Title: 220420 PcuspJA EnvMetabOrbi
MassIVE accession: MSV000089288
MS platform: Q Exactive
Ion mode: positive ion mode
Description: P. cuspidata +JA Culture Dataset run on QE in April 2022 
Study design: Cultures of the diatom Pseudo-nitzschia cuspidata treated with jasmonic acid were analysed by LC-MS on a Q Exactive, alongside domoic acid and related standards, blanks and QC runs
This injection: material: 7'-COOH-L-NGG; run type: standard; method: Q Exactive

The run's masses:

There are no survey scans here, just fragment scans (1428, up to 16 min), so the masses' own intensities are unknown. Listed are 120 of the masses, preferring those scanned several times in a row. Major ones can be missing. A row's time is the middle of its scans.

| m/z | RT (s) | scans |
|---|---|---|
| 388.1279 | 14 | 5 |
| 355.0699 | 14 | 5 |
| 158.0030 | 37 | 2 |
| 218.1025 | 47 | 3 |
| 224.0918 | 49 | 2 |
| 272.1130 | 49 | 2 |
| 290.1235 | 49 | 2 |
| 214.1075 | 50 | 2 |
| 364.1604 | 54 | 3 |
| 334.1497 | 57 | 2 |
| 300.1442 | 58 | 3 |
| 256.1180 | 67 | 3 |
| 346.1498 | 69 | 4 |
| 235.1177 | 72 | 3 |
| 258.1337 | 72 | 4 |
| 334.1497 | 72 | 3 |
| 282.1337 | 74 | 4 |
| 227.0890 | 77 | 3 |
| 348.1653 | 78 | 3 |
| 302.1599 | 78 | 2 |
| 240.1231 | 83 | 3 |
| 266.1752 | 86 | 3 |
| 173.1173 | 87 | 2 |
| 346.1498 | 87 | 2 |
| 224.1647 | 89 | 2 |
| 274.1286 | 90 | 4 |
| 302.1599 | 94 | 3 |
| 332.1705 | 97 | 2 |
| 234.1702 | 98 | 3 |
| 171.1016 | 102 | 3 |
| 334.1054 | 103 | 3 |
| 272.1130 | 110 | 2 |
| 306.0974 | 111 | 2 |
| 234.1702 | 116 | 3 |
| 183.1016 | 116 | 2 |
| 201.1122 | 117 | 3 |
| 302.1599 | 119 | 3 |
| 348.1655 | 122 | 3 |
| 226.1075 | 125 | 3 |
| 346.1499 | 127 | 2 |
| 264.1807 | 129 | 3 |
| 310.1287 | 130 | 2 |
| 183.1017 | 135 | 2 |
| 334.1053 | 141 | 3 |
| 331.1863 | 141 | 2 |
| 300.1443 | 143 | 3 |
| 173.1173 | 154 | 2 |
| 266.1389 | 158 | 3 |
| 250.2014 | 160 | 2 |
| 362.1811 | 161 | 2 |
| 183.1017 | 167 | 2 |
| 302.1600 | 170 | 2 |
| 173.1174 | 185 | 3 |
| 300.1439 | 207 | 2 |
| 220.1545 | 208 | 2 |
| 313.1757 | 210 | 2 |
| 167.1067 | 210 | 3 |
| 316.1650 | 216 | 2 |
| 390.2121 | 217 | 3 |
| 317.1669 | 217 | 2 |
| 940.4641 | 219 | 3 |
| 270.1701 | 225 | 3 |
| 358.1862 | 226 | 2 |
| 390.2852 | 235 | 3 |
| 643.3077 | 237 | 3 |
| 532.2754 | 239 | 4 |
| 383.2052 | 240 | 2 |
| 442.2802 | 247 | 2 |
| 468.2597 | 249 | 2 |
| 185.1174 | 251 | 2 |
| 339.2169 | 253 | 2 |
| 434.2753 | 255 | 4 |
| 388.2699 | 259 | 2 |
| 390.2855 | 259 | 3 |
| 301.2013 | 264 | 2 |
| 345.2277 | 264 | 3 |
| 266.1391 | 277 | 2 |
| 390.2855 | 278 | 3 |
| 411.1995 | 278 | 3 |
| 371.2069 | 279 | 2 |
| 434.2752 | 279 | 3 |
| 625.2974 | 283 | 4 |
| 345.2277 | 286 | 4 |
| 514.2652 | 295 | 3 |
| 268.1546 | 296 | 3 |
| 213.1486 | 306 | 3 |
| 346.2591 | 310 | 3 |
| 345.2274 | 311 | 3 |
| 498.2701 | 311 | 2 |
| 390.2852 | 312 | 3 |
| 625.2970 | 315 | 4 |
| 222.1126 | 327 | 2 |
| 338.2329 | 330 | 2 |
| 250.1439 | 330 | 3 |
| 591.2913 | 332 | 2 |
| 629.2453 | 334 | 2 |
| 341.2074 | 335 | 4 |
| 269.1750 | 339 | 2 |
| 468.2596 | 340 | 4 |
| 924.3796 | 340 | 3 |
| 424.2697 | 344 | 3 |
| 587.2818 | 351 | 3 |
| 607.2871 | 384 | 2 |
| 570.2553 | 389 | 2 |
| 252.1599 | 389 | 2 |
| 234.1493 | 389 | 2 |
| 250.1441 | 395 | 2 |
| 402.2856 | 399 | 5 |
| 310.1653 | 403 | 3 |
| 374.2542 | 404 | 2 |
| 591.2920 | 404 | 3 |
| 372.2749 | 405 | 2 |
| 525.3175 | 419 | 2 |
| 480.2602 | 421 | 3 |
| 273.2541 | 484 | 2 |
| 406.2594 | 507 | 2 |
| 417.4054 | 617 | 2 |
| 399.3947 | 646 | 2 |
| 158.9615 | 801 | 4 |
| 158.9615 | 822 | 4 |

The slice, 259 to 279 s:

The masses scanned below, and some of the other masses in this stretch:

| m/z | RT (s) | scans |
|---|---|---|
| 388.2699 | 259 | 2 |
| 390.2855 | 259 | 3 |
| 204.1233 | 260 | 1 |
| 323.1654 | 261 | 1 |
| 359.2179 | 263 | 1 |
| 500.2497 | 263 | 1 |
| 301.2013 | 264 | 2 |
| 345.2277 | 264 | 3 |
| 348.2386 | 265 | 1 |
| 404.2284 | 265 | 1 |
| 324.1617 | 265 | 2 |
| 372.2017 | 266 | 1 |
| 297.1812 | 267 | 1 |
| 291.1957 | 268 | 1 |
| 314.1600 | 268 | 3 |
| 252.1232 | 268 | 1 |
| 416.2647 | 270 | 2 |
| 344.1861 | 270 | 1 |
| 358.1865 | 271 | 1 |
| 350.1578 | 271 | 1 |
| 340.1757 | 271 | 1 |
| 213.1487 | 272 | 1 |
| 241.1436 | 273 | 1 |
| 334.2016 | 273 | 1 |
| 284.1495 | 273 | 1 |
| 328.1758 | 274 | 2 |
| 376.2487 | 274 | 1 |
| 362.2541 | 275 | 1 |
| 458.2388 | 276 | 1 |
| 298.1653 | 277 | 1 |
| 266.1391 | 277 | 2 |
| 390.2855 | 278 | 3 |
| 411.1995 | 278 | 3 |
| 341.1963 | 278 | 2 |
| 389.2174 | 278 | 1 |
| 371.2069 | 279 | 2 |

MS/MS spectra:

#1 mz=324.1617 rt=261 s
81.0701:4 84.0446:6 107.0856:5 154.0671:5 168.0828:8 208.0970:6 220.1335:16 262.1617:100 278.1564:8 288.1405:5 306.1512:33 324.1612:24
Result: Precursor loses H2O to 306.1512. Small ions: 107.0856 C8H11+, 84.0446 C4H6NO+. No formula scored well. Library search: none.

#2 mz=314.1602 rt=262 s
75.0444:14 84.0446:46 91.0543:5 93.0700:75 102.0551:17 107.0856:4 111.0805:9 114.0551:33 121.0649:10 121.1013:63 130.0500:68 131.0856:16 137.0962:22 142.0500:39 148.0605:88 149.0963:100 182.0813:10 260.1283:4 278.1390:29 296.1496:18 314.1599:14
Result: Level 3: C15H23NO6 | [M+H]+ | CC(=CCNC(CCC(=O)O)C(=O)O)CCC=C(C)C(=O)O or isomer.
Peak assignments: 314.1599 precursor; 149.0963 C10H13O+; 148.0605 C5H10NO4+; 131.0856 C10H11+; 130.0500 C5H8NO3+; 111.0805 C7H11O+; 107.0856 C8H11+; 102.0551 C4H8NO2+; 93.0700 C7H9+; 91.0543 C7H7+; 84.0446 C4H6NO+; 75.0444 C3H7O2+

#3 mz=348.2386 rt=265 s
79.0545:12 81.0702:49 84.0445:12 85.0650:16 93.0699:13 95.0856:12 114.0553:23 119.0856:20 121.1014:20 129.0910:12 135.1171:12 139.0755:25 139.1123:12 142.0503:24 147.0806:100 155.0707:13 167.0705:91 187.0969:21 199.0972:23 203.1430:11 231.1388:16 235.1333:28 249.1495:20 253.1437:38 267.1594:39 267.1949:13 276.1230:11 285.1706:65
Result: Best ion formula, uncertain: C17H34NO6+. (p = 0.57).
Peak assignments: 285.1706 C15H25O5+; 267.1949 C16H27O3+; 267.1594 C15H23O4+; 253.1437 C14H21O4+; 249.1495 C15H21O3+; 235.1333 C14H19O3+; 231.1388 C15H19O2+; 203.1430 C14H19O+; 187.0969 C9H15O4+; 167.0705 C9H11O3+; 155.0707 C8H11O3+; 147.0806 C10H11O+; 142.0503 C6H8NO3+; 139.1123 C9H15O+; 139.0755 C8H11O2+; 135.1171 C10H15+; 129.0910 C7H13O2+; 119.0856 C9H11+; 114.0553 C5H8NO2+; 95.0856 C7H11+; 93.0699 C7H9+; 85.0650 C5H9O+; 84.0445 C4H6NO+; 81.0702 C6H9+; 79.0545 C6H7+

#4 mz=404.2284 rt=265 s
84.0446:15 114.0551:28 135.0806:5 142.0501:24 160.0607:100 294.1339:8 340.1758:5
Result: Small ions: 160.0607 C6H10NO4+, 142.0501 C6H8NO3+, 114.0551 C5H8NO2+, 84.0446 C4H6NO+. No formula scored well. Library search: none.

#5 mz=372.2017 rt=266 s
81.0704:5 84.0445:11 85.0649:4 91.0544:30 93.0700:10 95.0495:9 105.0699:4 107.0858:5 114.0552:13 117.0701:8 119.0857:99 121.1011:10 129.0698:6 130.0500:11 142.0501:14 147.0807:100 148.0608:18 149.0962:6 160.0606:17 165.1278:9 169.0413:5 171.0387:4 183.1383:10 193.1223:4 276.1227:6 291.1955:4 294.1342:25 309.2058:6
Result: Best ion formula, uncertain: C18H30NO7+. (p = 0.88).
Peak assignments: 294.1342 C15H20NO5+; 276.1227 C15H18NO4+; 193.1223 C12H17O2+; 183.1383 C11H19O2+; 165.1278 C11H17O+; 160.0606 C6H10NO4+; 149.0962 C10H13O+; 148.0608 C5H10NO4+; 147.0807 C10H11O+; 142.0501 C6H8NO3+; 130.0500 C5H8NO3+; 129.0698 C10H9+; 119.0857 C9H11+; 117.0701 C9H9+; 114.0552 C5H8NO2+; 107.0858 C8H11+; 105.0699 C8H9+; 95.0495 C6H7O+; 93.0700 C7H9+; 91.0544 C7H7+; 85.0649 C5H9O+; 84.0445 C4H6NO+; 81.0704 C6H9+

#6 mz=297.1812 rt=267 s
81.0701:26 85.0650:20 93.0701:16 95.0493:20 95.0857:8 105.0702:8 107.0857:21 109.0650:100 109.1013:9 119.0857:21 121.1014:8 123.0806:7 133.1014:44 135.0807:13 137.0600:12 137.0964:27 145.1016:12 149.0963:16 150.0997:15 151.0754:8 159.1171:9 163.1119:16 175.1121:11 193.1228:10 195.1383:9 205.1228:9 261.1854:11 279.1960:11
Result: Best ion formula, uncertain: C15H25N2O4+. The call may need more than this one scan. (p = 0.73).
Peak assignments: 205.1228 C13H17O2+ loss of C2H8N2O2; 195.1383 C12H19O2+; 193.1228 C12H17O2+; 175.1121 C12H15O+; 163.1119 C11H15O+; 159.1171 C12H15+; 151.0754 C9H11O2+; 149.0963 C10H13O+; 145.1016 C11H13+; 137.0600 C8H9O2+; 135.0807 C9H11O+; 133.1014 C10H13+; 123.0806 C8H11O+; 119.0857 C9H11+; 109.1013 C8H13+; 109.0650 C7H9O+; 107.0857 C8H11+; 105.0702 C8H9+; 95.0857 C7H11+; 95.0493 C6H7O+; 93.0701 C7H9+; 85.0650 C5H9O+; 81.0701 C6H9+

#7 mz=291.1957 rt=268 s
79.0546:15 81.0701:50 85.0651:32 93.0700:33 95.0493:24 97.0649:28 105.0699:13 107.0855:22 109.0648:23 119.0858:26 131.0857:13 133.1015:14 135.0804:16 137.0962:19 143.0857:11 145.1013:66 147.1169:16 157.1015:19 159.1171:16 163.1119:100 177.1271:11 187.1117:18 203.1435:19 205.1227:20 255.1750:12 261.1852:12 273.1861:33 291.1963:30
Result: Composition C18H27O3+; not identified further. (p = 0.99).
Peak assignments: 291.1963 precursor; 273.1861 C18H25O2+ loss of H2O; 261.1852 C17H25O2+ loss of CH2O; 255.1750 C18H23O+ loss of 2 H2O; 205.1227 C13H17O2+ loss of C5H10O; 203.1435 C14H19O+ loss of C4H8O2; 187.1117 C13H15O+; 177.1271 C12H17O+; 163.1119 C11H15O+; 159.1171 C12H15+; 157.1015 C12H13+; 147.1169 C11H15+; 145.1013 C11H13+; 143.0857 C11H11+; 135.0804 C9H11O+; 133.1015 C10H13+; 131.0857 C10H11+; 119.0858 C9H11+; 109.0648 C7H9O+; 107.0855 C8H11+; 105.0699 C8H9+; 97.0649 C6H9O+; 95.0493 C6H7O+; 93.0700 C7H9+; 85.0651 C5H9O+; 81.0701 C6H9+; 79.0546 C6H7+

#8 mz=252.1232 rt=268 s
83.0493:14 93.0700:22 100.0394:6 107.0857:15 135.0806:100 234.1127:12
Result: Composition C13H18NO4+; not identified further. (p = 0.99).
Peak assignments: 234.1127 C13H16NO3+ loss of H2O; 135.0806 C9H11O+; 107.0857 C8H11+; 100.0394 C4H6NO2+; 93.0700 C7H9+; 83.0493 C5H7O+

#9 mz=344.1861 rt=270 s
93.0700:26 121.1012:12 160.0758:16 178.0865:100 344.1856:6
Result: Composition C20H26NO4+; not identified further. (p = 0.98).
Peak assignments: 344.1856 precursor; 178.0865 C10H12NO2+; 160.0758 C10H10NO+; 93.0700 C7H9+

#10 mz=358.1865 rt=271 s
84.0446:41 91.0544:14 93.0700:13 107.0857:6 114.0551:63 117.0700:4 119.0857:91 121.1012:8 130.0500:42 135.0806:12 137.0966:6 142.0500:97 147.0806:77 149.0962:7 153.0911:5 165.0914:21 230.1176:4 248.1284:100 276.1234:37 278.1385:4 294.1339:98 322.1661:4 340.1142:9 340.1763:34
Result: Best ion formula, uncertain: C17H28NO7+. (p = 0.87). Class: Carboxylic acids and derivatives.
Peak assignments: 340.1763 C17H26NO6+ loss of H2O; 322.1661 C17H24NO5+ loss of 2 H2O; 294.1339 C15H20NO5+; 278.1385 C15H20NO4+; 276.1234 C15H18NO4+; 248.1284 C14H18NO3+; 230.1176 C14H16NO2+; 165.0914 C10H13O2+; 153.0911 C9H13O2+; 149.0962 C10H13O+; 147.0806 C10H11O+; 142.0500 C6H8NO3+; 135.0806 C9H11O+; 130.0500 C5H8NO3+; 119.0857 C9H11+; 117.0700 C9H9+; 114.0551 C5H8NO2+; 107.0857 C8H11+; 93.0700 C7H9+; 91.0544 C7H7+; 84.0446 C4H6NO+

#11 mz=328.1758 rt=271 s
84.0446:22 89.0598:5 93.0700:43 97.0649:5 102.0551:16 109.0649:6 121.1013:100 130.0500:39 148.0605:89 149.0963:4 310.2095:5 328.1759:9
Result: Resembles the [M+H]+ spectrum of a known compound (CC(=CCNC(CCC(=O)O)C(=O)O)CCC=C(C)C(=O)O, m/z 314.1598); the precursor differs by +CH2. That gives C16H25NO6 ([M+H]+). Probably one more CH2 (methylated form or homolog); the site is not known.
Peak assignments: 328.1759 precursor; 149.0963 C10H13O+; 148.0605 C5H10NO4+; 130.0500 C5H8NO3+; 109.0649 C7H9O+; 102.0551 C4H8NO2+; 93.0700 C7H9+; 89.0598 C4H9O2+; 84.0446 C4H6NO+

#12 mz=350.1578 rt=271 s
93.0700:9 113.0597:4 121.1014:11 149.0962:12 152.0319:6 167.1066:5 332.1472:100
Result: Likely formula C16H25NO6 ([M+Na]+, ion C16H25NNaO6+). (p = 0.90). Class: Carboxylic acids and derivatives. Another ion of the same compound would help confirm this.
Peak assignments: 332.1472 C16H23NNaO5+ loss of H2O; 167.1066 C10H15O2+; 152.0319 C5H7NNaO3+; 149.0962 C10H13O+; 113.0597 C6H9O2+; 93.0700 C7H9+

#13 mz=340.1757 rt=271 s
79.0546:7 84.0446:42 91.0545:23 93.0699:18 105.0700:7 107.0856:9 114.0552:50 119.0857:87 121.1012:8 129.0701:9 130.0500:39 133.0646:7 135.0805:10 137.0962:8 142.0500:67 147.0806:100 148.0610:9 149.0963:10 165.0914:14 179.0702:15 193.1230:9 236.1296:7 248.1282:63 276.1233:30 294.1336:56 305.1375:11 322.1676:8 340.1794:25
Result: Composition C17H26NO6+; not identified further. (p = 1.00). Class: Carboxylic acids and derivatives.
Peak assignments: 340.1794 precursor; 294.1336 C15H20NO5+ loss of C2H6O; 276.1233 C15H18NO4+; 248.1282 C14H18NO3+ loss of C3H8O3; 193.1230 C12H17O2+; 179.0702 C10H11O3+; 165.0914 C10H13O2+; 149.0963 C10H13O+; 148.0610 C5H10NO4+; 147.0806 C10H11O+; 142.0500 C6H8NO3+; 135.0805 C9H11O+; 133.0646 C9H9O+; 130.0500 C5H8NO3+; 129.0701 C10H9+; 119.0857 C9H11+; 114.0552 C5H8NO2+; 107.0856 C8H11+; 105.0700 C8H9+; 93.0699 C7H9+; 91.0545 C7H7+; 84.0446 C4H6NO+; 79.0546 C6H7+

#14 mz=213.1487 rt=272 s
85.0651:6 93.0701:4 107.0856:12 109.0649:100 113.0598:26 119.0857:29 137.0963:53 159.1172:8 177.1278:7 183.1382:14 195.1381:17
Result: Composition C12H21O3+; not identified further. (p = 1.00).
Peak assignments: 195.1381 C12H19O2+ loss of H2O; 183.1382 C11H19O2+ loss of CH2O; 177.1278 C12H17O+ loss of 2 H2O; 159.1172 C12H15+ loss of 3 H2O; 119.0857 C9H11+; 113.0598 C6H9O2+; 109.0649 C7H9O+; 107.0856 C8H11+; 93.0701 C7H9+; 85.0651 C5H9O+

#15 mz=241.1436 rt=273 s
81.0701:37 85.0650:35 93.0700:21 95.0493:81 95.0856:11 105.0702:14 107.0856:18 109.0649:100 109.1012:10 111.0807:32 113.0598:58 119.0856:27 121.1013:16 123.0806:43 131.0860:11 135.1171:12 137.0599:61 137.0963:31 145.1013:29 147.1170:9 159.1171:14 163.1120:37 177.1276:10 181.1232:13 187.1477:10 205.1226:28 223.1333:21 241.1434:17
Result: Composition C13H21O4+; not identified further. (p = 1.00).
Peak assignments: 241.1434 precursor; 223.1333 C13H19O3+ loss of H2O; 205.1226 C13H17O2+ loss of 2 H2O; 181.1232 C11H17O2+ loss of C2H4O2; 177.1276 C12H17O+ loss of CH2O2 + H2O; 163.1120 C11H15O+ loss of C2H6O3; 159.1171 C12H15+; 147.1170 C11H15+ loss of C2H6O4; 145.1013 C11H13+; 137.0599 C8H9O2+; 135.1171 C10H15+; 131.0860 C10H11+; 123.0806 C8H11O+; 119.0856 C9H11+; 113.0598 C6H9O2+; 111.0807 C7H11O+; 109.1012 C8H13+; 109.0649 C7H9O+; 107.0856 C8H11+; 105.0702 C8H9+; 95.0856 C7H11+; 95.0493 C6H7O+; 93.0700 C7H9+; 85.0650 C5H9O+; 81.0701 C6H9+

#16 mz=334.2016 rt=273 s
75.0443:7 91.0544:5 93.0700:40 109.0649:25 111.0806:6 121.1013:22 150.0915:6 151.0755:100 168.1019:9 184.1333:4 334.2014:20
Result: Composition C19H28NO4+; not identified further. (p = 0.99).
Peak assignments: 334.2014 precursor; 184.1333 C10H18NO2+; 168.1019 C9H14NO2+; 151.0755 C9H11O2+; 150.0915 C9H12NO+; 111.0806 C7H11O+; 109.0649 C7H9O+; 93.0700 C7H9+; 91.0544 C7H7+; 75.0443 C3H7O2+

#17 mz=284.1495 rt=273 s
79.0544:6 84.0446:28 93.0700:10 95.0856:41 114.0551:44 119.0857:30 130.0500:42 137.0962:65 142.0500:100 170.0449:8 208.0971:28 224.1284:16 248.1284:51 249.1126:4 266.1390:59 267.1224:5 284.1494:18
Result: Composition C14H22NO5+; not identified further. (p = 1.00). Class: Carboxylic acids and derivatives.
Peak assignments: 284.1494 precursor; 267.1224 C14H19O5+ loss of NH3; 266.1390 C14H20NO4+ loss of H2O; 249.1126 C14H17O4+ loss of H2O + NH3; 248.1284 C14H18NO3+ loss of 2 H2O; 224.1284 C12H18NO3+ loss of C2H4O2; 208.0971 C11H14NO3+ loss of C3H8O2; 170.0449 C7H8NO4+; 142.0500 C6H8NO3+; 130.0500 C5H8NO3+; 119.0857 C9H11+; 114.0551 C5H8NO2+; 95.0856 C7H11+; 93.0700 C7H9+; 84.0446 C4H6NO+; 79.0544 C6H7+

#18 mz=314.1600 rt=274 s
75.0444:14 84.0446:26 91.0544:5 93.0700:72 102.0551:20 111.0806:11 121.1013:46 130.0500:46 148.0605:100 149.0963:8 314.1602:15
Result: C15H23NO6, [M+H]+, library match (level 2). SMILES CC(=CCNC(CCC(=O)O)C(=O)O)CCC=C(C)C(=O)O.
Peak assignments: 314.1602 precursor; 149.0963 C10H13O+; 148.0605 C5H10NO4+; 130.0500 C5H8NO3+; 111.0806 C7H11O+; 102.0551 C4H8NO2+; 93.0700 C7H9+; 91.0544 C7H7+; 84.0446 C4H6NO+; 75.0444 C3H7O2+

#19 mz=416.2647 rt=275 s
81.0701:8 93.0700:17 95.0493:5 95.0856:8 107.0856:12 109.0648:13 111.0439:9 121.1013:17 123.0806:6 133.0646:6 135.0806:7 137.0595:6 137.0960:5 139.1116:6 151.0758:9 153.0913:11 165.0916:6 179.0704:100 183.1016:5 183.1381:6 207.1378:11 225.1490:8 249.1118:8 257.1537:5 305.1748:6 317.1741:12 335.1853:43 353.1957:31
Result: Likely formula C21H34O7 ([M+NH4]+, ion C21H38NO7+). (p = 0.94).
Peak assignments: 353.1957 C19H29O6+; 335.1853 C19H27O5+; 305.1748 C18H25O4+; 225.1490 C13H21O3+; 207.1378 C13H19O2+; 183.1381 C11H19O2+; 183.1016 C10H15O3+; 179.0704 C10H11O3+; 165.0916 C10H13O2+; 153.0913 C9H13O2+; 151.0758 C9H11O2+; 139.1116 C9H15O+; 137.0595 C8H9O2+; 135.0806 C9H11O+; 133.0646 C9H9O+; 123.0806 C8H11O+; 111.0439 C6H7O2+; 109.0648 C7H9O+; 107.0856 C8H11+; 95.0856 C7H11+; 95.0493 C6H7O+; 93.0700 C7H9+; 81.0701 C6H9+

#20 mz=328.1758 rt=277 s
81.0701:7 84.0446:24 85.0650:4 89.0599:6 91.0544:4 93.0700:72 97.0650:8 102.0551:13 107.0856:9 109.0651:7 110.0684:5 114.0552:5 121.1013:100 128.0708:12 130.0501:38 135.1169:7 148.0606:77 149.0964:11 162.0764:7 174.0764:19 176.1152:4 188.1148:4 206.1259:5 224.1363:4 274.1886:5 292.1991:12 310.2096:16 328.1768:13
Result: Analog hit: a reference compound | CC(=CCNC(CCC(=O)O)C(=O)O)CCC=C(C)C(=O)O | [M+H]+ | delta +14.0157 | +CH2. Formula C16H25NO6, [M+H]+. The scaffold is a hypothesis.
Peak assignments: 328.1768 precursor; 162.0764 C6H12NO4+; 149.0964 C10H13O+; 148.0606 C5H10NO4+; 135.1169 C10H15+; 130.0501 C5H8NO3+; 109.0651 C7H9O+; 107.0856 C8H11+; 102.0551 C4H8NO2+; 93.0700 C7H9+; 91.0544 C7H7+; 89.0599 C4H9O2+; 84.0446 C4H6NO+; 81.0701 C6H9+

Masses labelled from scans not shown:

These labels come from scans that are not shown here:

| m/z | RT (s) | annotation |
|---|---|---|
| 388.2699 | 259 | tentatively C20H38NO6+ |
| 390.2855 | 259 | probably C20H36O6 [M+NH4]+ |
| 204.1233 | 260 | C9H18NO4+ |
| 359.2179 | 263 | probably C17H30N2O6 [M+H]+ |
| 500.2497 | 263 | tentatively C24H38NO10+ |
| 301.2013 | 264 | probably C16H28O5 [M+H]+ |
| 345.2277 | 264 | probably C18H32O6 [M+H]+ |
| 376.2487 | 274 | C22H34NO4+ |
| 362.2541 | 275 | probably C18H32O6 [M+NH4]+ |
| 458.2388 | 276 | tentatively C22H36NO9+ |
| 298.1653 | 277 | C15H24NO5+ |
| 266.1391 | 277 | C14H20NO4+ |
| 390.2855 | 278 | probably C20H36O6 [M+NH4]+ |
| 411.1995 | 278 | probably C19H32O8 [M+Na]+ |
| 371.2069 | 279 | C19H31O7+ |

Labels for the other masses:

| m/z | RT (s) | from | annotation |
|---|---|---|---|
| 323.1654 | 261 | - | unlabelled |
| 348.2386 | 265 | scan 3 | tentatively C17H34NO6+ |
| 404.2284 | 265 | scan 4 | unlabelled |
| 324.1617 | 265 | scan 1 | unlabelled |
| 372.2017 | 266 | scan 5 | tentatively C18H30NO7+ |
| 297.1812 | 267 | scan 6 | tentatively C15H25N2O4+ |
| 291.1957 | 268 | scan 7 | C18H27O3+ |
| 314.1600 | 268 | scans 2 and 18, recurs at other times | putatively CC(=CCNC(CCC(=O)O)C(=O)O)CCC=C(C)C(=O)O, C15H23NO6 [M+H]+ (perhaps background, or a peak's tail) |
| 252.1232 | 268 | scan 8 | C13H18NO4+ |
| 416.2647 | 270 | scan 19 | probably C21H34O7 [M+NH4]+ |
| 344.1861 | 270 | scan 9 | C20H26NO4+ |
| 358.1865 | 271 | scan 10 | tentatively C17H28NO7+ |
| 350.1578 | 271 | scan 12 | probably C16H25NO6 [M+Na]+ |
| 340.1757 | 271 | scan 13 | C17H26NO6+ |
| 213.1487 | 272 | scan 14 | C12H21O3+ |
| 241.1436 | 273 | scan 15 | C13H21O4+ |
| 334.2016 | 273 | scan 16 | C19H28NO4+ |
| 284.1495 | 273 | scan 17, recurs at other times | C14H22NO5+ (perhaps background, or a peak's tail) |
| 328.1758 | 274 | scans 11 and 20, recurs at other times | probably C16H25NO6 [M+H]+ (perhaps background, or a peak's tail) |
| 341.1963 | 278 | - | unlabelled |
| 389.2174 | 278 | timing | probably [M+H]+ of the molecule that gives 411.1995 (C19H32O8) |

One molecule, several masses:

- At 278 s, 2 masses probably come from one molecule, C19H32O8: 411.1995 [M+Na]+ and 389.2174 [M+H]+.